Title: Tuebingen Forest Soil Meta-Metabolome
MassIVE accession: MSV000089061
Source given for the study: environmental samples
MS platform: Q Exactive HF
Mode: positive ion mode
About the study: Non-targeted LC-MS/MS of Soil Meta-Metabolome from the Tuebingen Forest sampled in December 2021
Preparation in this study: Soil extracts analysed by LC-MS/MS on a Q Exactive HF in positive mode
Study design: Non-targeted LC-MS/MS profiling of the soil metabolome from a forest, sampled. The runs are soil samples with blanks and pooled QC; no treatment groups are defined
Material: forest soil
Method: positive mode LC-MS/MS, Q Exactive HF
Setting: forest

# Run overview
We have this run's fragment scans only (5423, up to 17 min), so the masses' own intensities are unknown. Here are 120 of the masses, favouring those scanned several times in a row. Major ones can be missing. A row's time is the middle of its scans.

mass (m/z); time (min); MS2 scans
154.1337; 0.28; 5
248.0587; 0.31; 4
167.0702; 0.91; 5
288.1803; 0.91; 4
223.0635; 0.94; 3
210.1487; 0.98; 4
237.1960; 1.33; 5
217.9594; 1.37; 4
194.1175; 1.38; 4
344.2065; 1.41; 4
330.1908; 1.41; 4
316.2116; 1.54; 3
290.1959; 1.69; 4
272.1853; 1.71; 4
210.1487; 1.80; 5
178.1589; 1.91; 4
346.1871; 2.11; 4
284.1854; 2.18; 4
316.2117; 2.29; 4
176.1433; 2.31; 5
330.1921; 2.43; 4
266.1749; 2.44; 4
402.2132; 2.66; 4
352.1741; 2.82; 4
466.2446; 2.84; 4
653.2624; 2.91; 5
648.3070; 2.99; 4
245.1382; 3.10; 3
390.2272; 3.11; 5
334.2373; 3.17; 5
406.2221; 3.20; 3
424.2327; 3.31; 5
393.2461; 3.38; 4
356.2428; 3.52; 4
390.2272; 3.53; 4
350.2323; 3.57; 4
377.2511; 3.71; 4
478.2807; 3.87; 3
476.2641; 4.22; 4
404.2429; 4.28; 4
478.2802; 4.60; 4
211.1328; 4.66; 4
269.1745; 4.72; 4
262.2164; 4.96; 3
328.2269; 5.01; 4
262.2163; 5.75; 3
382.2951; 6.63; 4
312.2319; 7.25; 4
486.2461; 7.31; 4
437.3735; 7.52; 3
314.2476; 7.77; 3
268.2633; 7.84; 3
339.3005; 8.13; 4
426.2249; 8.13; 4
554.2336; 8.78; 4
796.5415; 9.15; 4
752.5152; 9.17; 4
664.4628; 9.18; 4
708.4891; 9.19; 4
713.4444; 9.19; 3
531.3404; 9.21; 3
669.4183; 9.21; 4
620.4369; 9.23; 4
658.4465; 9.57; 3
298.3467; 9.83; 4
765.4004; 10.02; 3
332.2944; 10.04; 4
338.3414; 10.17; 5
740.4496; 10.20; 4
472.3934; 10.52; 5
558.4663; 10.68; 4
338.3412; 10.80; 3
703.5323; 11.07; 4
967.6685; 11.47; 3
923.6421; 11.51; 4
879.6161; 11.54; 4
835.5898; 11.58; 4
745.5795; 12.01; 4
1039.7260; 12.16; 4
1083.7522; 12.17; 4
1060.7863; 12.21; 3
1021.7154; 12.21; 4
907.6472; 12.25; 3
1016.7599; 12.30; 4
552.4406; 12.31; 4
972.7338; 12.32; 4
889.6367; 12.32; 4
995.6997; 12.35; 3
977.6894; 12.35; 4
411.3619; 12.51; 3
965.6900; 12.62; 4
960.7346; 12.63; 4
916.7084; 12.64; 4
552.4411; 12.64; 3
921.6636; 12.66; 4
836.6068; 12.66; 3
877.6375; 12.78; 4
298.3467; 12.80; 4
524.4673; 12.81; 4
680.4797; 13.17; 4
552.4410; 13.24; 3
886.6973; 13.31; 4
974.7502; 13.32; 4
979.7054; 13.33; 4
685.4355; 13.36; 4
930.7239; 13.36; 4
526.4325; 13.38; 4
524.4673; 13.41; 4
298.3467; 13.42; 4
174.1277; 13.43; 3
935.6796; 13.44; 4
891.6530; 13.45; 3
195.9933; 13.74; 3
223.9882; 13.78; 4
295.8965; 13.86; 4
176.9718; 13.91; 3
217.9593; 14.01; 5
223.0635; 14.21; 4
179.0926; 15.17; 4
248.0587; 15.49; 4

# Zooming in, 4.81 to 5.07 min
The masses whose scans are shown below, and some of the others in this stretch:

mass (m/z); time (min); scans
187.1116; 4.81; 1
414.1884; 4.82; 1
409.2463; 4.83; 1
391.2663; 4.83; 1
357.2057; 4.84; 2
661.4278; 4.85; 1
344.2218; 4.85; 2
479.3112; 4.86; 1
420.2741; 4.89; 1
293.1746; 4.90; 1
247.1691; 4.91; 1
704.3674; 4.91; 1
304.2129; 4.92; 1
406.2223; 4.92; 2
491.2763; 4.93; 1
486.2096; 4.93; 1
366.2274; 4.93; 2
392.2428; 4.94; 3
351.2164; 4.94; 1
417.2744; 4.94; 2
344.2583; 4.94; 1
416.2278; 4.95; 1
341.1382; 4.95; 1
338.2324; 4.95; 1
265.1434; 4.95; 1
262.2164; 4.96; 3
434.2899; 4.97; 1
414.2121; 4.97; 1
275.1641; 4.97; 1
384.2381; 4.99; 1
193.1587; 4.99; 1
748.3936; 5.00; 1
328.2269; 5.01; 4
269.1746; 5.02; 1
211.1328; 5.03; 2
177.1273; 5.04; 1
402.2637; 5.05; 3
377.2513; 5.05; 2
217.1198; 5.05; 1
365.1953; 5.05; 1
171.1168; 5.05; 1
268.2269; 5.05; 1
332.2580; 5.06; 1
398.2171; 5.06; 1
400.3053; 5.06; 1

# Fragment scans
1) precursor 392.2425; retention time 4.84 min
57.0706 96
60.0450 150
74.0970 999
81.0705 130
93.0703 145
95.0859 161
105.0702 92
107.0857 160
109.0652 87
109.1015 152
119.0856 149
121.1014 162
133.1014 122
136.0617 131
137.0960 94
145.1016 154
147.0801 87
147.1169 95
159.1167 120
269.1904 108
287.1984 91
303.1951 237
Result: Composition C22H34NO5+; not identified further.
Peak formulas, by exact mass:
57.0706 C4H9+
60.0450 C2H6NO+
74.0970 C4H12N+
81.0705 C6H9+
93.0703 C7H9+
95.0859 C7H11+
105.0702 C8H9+
107.0857 C8H11+
109.0652 C7H9O+
109.1015 C8H13+
119.0856 C9H11+
137.0960 C9H13O+
147.0801 C10H11O+
269.1904 C19H25O+
303.1951 C19H27O3+ loss of C3H7NO2

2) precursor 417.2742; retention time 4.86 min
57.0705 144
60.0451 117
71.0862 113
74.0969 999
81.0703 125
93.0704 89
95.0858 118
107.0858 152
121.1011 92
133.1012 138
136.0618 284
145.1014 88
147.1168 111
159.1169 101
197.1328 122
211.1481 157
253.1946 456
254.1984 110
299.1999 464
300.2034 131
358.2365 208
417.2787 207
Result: Composition C24H37N2O4+; not identified further. Another ion of the same compound would help confirm this.
Peak formulas, by exact mass:
57.0705 C4H9+
60.0451 C2H6NO+
71.0862 C5H11+
74.0969 C4H12N+
81.0703 C6H9+
93.0704 C7H9+
95.0858 C7H11+
107.0858 C8H11+
197.1328 C15H17+
211.1481 C16H19+
253.1946 C19H25+
417.2787 C24H37N2O4+ (precursor)

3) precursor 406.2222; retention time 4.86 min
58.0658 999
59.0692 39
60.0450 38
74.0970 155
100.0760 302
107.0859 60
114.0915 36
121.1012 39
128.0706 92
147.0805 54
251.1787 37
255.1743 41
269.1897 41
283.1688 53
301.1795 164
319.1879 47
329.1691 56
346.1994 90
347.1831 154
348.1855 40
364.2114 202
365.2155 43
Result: Best ion formula, uncertain: C22H32NO6+. Another ion of the same compound would help confirm this.
Peak formulas, by exact mass:
58.0658 C3H8N+
74.0970 C4H12N+
100.0760 C5H10NO+
107.0859 C8H11+
128.0706 C6H10NO2+
147.0805 C10H11O+
255.1743 C18H23O+
269.1897 C19H25O+
283.1688 C19H23O2+
301.1795 C19H25O3+
364.2114 C20H30NO5+ loss of C2H2O

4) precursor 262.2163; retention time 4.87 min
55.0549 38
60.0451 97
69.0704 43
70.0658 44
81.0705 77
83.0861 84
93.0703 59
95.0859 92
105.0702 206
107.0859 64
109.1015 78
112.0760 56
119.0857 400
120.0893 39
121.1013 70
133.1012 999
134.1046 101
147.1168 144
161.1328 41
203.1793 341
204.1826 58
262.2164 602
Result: Composition C17H28NO+; not identified further.
Peak formulas, by exact mass:
60.0451 C2H6NO+
69.0704 C5H9+
70.0658 C4H8N+
81.0705 C6H9+
83.0861 C6H11+
93.0703 C7H9+
95.0859 C7H11+
105.0702 C8H9+
107.0859 C8H11+
109.1015 C8H13+
112.0760 C6H10NO+
119.0857 C9H11+
161.1328 C12H17+
203.1793 C15H23+ loss of C2H5NO
262.2164 C17H28NO+ (precursor)

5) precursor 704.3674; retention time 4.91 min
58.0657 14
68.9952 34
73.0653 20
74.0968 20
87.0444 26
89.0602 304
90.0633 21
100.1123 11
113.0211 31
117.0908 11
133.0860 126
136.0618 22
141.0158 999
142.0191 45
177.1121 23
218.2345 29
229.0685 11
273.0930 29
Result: Low-mass fragments fit 89.0602 C4H9O2+.

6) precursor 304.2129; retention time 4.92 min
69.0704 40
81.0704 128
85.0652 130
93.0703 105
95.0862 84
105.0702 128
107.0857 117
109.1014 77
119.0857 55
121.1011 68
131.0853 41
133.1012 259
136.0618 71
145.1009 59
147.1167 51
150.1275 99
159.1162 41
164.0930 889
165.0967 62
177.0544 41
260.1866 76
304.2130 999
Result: Ranked ion formulas (unconfirmed): C16H26N5O+, score 0.37. Low-mass fragments fit 164.0930 C7H10N5+, 109.1014 C8H13+, 93.0703 C7H9+, 85.0652 C5H9O+, 81.0704 C6H9+.

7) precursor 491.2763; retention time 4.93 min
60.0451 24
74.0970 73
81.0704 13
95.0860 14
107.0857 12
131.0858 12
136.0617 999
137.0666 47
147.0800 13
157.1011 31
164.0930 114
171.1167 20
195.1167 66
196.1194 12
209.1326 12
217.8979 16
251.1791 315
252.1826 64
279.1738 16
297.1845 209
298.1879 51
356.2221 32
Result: Ranked ion formulas (unconfirmed): C27H35N6O3+, score 0.10. Low-mass fragments fit 164.0930 C7H10N5+, 74.0970 C4H12N+.

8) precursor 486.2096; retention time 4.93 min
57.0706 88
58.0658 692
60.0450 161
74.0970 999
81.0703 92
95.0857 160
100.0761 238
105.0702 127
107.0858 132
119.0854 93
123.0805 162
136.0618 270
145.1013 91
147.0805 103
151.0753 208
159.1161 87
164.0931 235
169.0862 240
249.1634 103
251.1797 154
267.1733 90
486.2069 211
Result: Low-mass fragments fit 169.0862 C9H13O3+, 164.0931 C7H10N5+, 123.0805 C8H11O+, 119.0854 C9H11+, 107.0858 C8H11+, 105.0702 C8H9+, 100.0761 C5H10NO+, 95.0857 C7H11+, 81.0703 C6H9+, 74.0970 C4H12N+.

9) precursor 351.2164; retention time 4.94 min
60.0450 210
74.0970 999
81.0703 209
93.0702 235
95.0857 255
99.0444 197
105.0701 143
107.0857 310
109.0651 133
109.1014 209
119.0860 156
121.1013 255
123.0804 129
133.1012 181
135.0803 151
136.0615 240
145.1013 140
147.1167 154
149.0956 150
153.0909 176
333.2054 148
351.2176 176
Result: C20H31O5+; most likely C20H30O5 as [M+H]+. No structure assigned.
Peak formulas, by exact mass:
81.0703 C6H9+
93.0702 C7H9+
95.0857 C7H11+
99.0444 C5H7O2+
105.0701 C8H9+
107.0857 C8H11+
109.0651 C7H9O+
109.1014 C8H13+
119.0860 C9H11+
123.0804 C8H11O+
135.0803 C9H11O+
149.0956 C10H13O+
153.0909 C9H13O2+
351.2176 C20H31O5+ (precursor)

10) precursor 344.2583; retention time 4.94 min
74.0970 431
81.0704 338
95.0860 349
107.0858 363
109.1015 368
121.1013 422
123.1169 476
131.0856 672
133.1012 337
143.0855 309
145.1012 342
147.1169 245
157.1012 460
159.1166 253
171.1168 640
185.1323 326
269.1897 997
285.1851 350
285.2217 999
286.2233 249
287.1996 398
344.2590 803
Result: Composition C22H34NO2+; not identified further.
Peak formulas, by exact mass:
74.0970 C4H12N+
81.0704 C6H9+
95.0860 C7H11+
107.0858 C8H11+
109.1015 C8H13+
143.0855 C11H11+
185.1323 C14H17+
269.1897 C19H25O+ loss of C3H9NO
285.1851 C19H25O2+ loss of C3H9N
285.2217 C20H29O+ loss of C2H5NO
344.2590 C22H34NO2+ (precursor)

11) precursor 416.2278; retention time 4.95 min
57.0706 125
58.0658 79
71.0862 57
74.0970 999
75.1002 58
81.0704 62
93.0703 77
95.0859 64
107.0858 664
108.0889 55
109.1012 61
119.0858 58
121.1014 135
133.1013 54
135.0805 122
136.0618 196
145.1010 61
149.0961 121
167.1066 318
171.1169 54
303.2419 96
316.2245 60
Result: Best ion formula, uncertain: C20H34NO8+. Another ion of the same compound would help confirm this.
Peak formulas, by exact mass:
57.0706 C4H9+
58.0658 C3H8N+
71.0862 C5H11+
74.0970 C4H12N+
81.0704 C6H9+
93.0703 C7H9+
95.0859 C7H11+
107.0858 C8H11+
109.1012 C8H13+
119.0858 C9H11+
135.0805 C9H11O+
149.0961 C10H13O+
167.1066 C10H15O2+

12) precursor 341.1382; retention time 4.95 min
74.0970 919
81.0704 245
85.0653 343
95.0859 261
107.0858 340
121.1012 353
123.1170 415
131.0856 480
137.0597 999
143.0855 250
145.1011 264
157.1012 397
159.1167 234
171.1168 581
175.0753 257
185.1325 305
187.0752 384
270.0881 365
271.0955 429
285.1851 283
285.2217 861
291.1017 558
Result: Best ion formula, uncertain: C20H21O5+.
Peak formulas, by exact mass:
81.0704 C6H9+
85.0653 C5H9O+
95.0859 C7H11+
107.0858 C8H11+
137.0597 C8H9O2+
143.0855 C11H11+
175.0753 C11H11O2+
185.1325 C14H17+
187.0752 C12H11O2+
270.0881 C16H14O4+•
291.1017 C19H15O3+

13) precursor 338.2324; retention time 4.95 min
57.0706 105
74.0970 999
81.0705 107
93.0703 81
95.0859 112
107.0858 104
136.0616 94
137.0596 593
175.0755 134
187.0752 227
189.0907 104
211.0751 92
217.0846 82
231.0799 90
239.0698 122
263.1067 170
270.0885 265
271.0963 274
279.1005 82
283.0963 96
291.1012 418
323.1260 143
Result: Composition C19H32NO4+; not identified further.
Peak formulas, by exact mass:
57.0706 C4H9+
81.0705 C6H9+
93.0703 C7H9+
95.0859 C7H11+
107.0858 C8H11+
137.0596 C8H9O2+
175.0755 C11H11O2+

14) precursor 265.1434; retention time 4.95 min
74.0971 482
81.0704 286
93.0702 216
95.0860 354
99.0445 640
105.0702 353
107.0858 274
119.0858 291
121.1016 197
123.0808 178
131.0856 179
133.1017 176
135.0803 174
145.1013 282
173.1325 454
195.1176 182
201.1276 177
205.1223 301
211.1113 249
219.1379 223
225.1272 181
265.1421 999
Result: Precursor loses CH2O2 to 219.1379, 3 H2O to 211.1113, C2H4O2 to 205.1223, C6H10O4 to 119.0858. Low-mass fragments fit 135.0803 C9H11O+, 123.0808 C8H11O+, 119.0858 C9H11+, 107.0858 C8H11+, 105.0702 C8H9+, 99.0445 C5H7O2+, 95.0860 C7H11+, 93.0702 C7H9+, 81.0704 C6H9+.

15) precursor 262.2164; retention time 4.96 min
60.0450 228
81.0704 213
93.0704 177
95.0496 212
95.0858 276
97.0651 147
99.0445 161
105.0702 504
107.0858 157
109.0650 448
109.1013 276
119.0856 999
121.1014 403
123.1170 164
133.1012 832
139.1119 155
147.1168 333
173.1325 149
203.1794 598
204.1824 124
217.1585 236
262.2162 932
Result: Composition C17H28NO+; not identified further.
Peak formulas, by exact mass:
60.0450 C2H6NO+
81.0704 C6H9+
93.0704 C7H9+
95.0496 C6H7O+
95.0858 C7H11+
97.0651 C6H9O+
105.0702 C8H9+
107.0858 C8H11+
109.0650 C7H9O+
109.1013 C8H13+
119.0856 C9H11+
139.1119 C9H15O+
203.1794 C15H23+ loss of C2H5NO
217.1585 C15H21O+ loss of C2H7N
262.2162 C17H28NO+ (precursor)

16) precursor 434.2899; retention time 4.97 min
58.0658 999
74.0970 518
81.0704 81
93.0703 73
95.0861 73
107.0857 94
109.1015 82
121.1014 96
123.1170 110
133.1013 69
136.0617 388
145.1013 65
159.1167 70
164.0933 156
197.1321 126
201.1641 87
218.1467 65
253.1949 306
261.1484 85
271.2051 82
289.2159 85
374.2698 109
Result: C25H40NO5+; most likely C25H39NO5 as [M+H]+. No structure assigned.
Peak formulas, by exact mass:
58.0658 C3H8N+
74.0970 C4H12N+
81.0704 C6H9+
93.0703 C7H9+
95.0861 C7H11+
107.0857 C8H11+
109.1015 C8H13+
197.1321 C15H17+
201.1641 C15H21+
253.1949 C19H25+
261.1484 C16H21O3+
271.2051 C19H27O+
289.2159 C19H29O2+
374.2698 C23H36NO3+ loss of C2H4O2

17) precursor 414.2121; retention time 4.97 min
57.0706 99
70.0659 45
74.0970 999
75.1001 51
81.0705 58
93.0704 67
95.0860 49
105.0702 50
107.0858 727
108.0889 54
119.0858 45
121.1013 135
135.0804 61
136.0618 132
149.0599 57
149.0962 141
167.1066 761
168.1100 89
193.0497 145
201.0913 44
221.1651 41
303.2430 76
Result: Best ion formula, uncertain: C20H32NO8+.
Peak formulas, by exact mass:
57.0706 C4H9+
81.0705 C6H9+
93.0704 C7H9+
95.0860 C7H11+
105.0702 C8H9+
107.0858 C8H11+
119.0858 C9H11+
135.0804 C9H11O+
149.0599 C9H9O2+
149.0962 C10H13O+
167.1066 C10H15O2+
193.0497 C10H9O4+
201.0913 C13H13O2+

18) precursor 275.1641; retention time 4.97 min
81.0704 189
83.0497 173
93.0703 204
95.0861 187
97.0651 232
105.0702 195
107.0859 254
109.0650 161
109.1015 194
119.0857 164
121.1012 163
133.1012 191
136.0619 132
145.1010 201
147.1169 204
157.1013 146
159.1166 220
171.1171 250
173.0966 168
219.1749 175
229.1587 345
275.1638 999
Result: C17H23O3+; most likely C17H22O3 as [M+H]+. No structure assigned.
Peak formulas, by exact mass:
81.0704 C6H9+
83.0497 C5H7O+
93.0703 C7H9+
95.0861 C7H11+
97.0651 C6H9O+
105.0702 C8H9+
107.0859 C8H11+
109.0650 C7H9O+
109.1015 C8H13+
119.0857 C9H11+
173.0966 C12H13O+
219.1749 C15H23O+ loss of C2O2
229.1587 C16H21O+ loss of CH2O2
275.1638 C17H23O3+ (precursor)
Candidates for C17H22O3 [M+H]+, with the chance of each:
CC12CCCC3(OC1=O)C2CC=C1CC(=O)CCC13C (0.09)
CC1(C(=O)O)CCCC2(C)C3=CC(=O)CCC3=CCC12 (0.07)
CC12CCC(=O)C=C1CCC1C2=CCCC1(C)C(=O)O (0.06)
CC1C(=O)CCC2(C)C1=CCC1(C(=O)O)CCCC=C21 (0.05)
something else (0.73)

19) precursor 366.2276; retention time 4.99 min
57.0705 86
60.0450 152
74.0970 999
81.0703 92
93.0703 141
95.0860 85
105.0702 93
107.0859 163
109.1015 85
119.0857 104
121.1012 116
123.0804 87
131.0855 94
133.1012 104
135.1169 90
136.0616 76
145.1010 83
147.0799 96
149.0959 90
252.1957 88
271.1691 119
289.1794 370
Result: Composition C20H32NO5+; not identified further.
Peak formulas, by exact mass:
57.0705 C4H9+
81.0703 C6H9+
93.0703 C7H9+
95.0860 C7H11+
105.0702 C8H9+
107.0859 C8H11+
109.1015 C8H13+
119.0857 C9H11+
123.0804 C8H11O+
147.0799 C10H11O+
149.0959 C10H13O+
252.1957 C15H26NO2+
271.1691 C18H23O2+
289.1794 C18H25O3+ loss of C2H7NO2

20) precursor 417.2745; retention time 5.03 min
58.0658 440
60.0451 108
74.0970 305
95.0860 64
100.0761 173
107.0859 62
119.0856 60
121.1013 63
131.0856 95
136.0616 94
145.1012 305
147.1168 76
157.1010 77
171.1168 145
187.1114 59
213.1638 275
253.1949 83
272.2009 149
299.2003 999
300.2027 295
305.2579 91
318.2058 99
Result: Composition C24H37N2O4+; not identified further. Another ion of the same compound would help confirm this.
Peak formulas, by exact mass:
58.0658 C3H8N+
60.0451 C2H6NO+
74.0970 C4H12N+
95.0860 C7H11+
100.0761 C5H10NO+
107.0859 C8H11+
119.0856 C9H11+
187.1114 C13H15O+
213.1638 C16H21+
253.1949 C19H25+
272.2009 C18H26NO+
299.2003 C20H27O2+
318.2058 C19H28NO3+ loss of C5H9NO

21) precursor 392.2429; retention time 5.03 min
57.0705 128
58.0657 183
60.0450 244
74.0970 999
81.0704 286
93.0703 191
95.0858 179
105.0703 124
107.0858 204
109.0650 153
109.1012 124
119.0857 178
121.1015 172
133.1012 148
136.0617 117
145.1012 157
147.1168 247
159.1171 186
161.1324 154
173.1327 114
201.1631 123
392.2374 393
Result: Composition C22H34NO5+; not identified further.
Peak formulas, by exact mass:
57.0705 C4H9+
58.0657 C3H8N+
60.0450 C2H6NO+
74.0970 C4H12N+
81.0704 C6H9+
93.0703 C7H9+
95.0858 C7H11+
105.0703 C8H9+
107.0858 C8H11+
109.0650 C7H9O+
109.1012 C8H13+
119.0857 C9H11+
161.1324 C12H17+
201.1631 C15H21+

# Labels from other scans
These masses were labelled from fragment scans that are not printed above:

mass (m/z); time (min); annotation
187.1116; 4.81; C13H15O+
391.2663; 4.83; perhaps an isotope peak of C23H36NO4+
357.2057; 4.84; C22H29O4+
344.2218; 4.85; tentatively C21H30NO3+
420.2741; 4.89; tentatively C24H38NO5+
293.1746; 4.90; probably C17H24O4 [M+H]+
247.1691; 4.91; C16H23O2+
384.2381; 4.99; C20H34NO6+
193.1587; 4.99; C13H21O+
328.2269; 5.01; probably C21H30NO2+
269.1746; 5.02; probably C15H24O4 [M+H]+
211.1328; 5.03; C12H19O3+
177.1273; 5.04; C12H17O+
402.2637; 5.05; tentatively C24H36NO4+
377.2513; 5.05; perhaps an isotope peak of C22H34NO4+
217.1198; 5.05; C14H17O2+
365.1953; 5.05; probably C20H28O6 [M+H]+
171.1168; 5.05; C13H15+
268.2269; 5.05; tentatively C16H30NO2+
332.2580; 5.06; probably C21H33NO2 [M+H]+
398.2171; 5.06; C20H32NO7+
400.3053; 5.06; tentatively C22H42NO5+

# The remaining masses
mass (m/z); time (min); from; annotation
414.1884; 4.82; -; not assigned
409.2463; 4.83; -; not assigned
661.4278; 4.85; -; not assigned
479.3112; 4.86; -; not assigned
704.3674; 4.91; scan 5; not assigned
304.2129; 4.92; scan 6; not assigned
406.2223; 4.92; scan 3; tentatively C22H32NO6+
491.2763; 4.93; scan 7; not assigned
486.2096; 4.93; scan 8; not assigned
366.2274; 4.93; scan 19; C20H32NO5+
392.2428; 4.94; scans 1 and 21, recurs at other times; C22H34NO5+ (perhaps background, or a peak's tail)
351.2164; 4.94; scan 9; probably C20H30O5 [M+H]+
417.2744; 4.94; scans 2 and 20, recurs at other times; probably C24H37N2O4+ (perhaps background, or a peak's tail)
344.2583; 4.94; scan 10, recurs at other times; C22H34NO2+ (perhaps background, or a peak's tail)
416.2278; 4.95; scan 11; tentatively C20H34NO8+
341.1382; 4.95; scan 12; tentatively C20H21O5+
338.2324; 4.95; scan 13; C19H32NO4+
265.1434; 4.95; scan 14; not assigned
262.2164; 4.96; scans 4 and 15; C17H28NO+
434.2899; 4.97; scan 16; probably C25H39NO5 [M+H]+
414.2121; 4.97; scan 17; tentatively C20H32NO8+
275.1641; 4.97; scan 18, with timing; probably [M+H-H2O]+ of the molecule that gives 293.1746 (C17H24O4)
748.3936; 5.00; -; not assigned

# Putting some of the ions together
- At 4.90 min, 2 masses probably come from one molecule, C17H24O4: 293.1746 [M+H]+ and 275.1641 [M+H-H2O]+.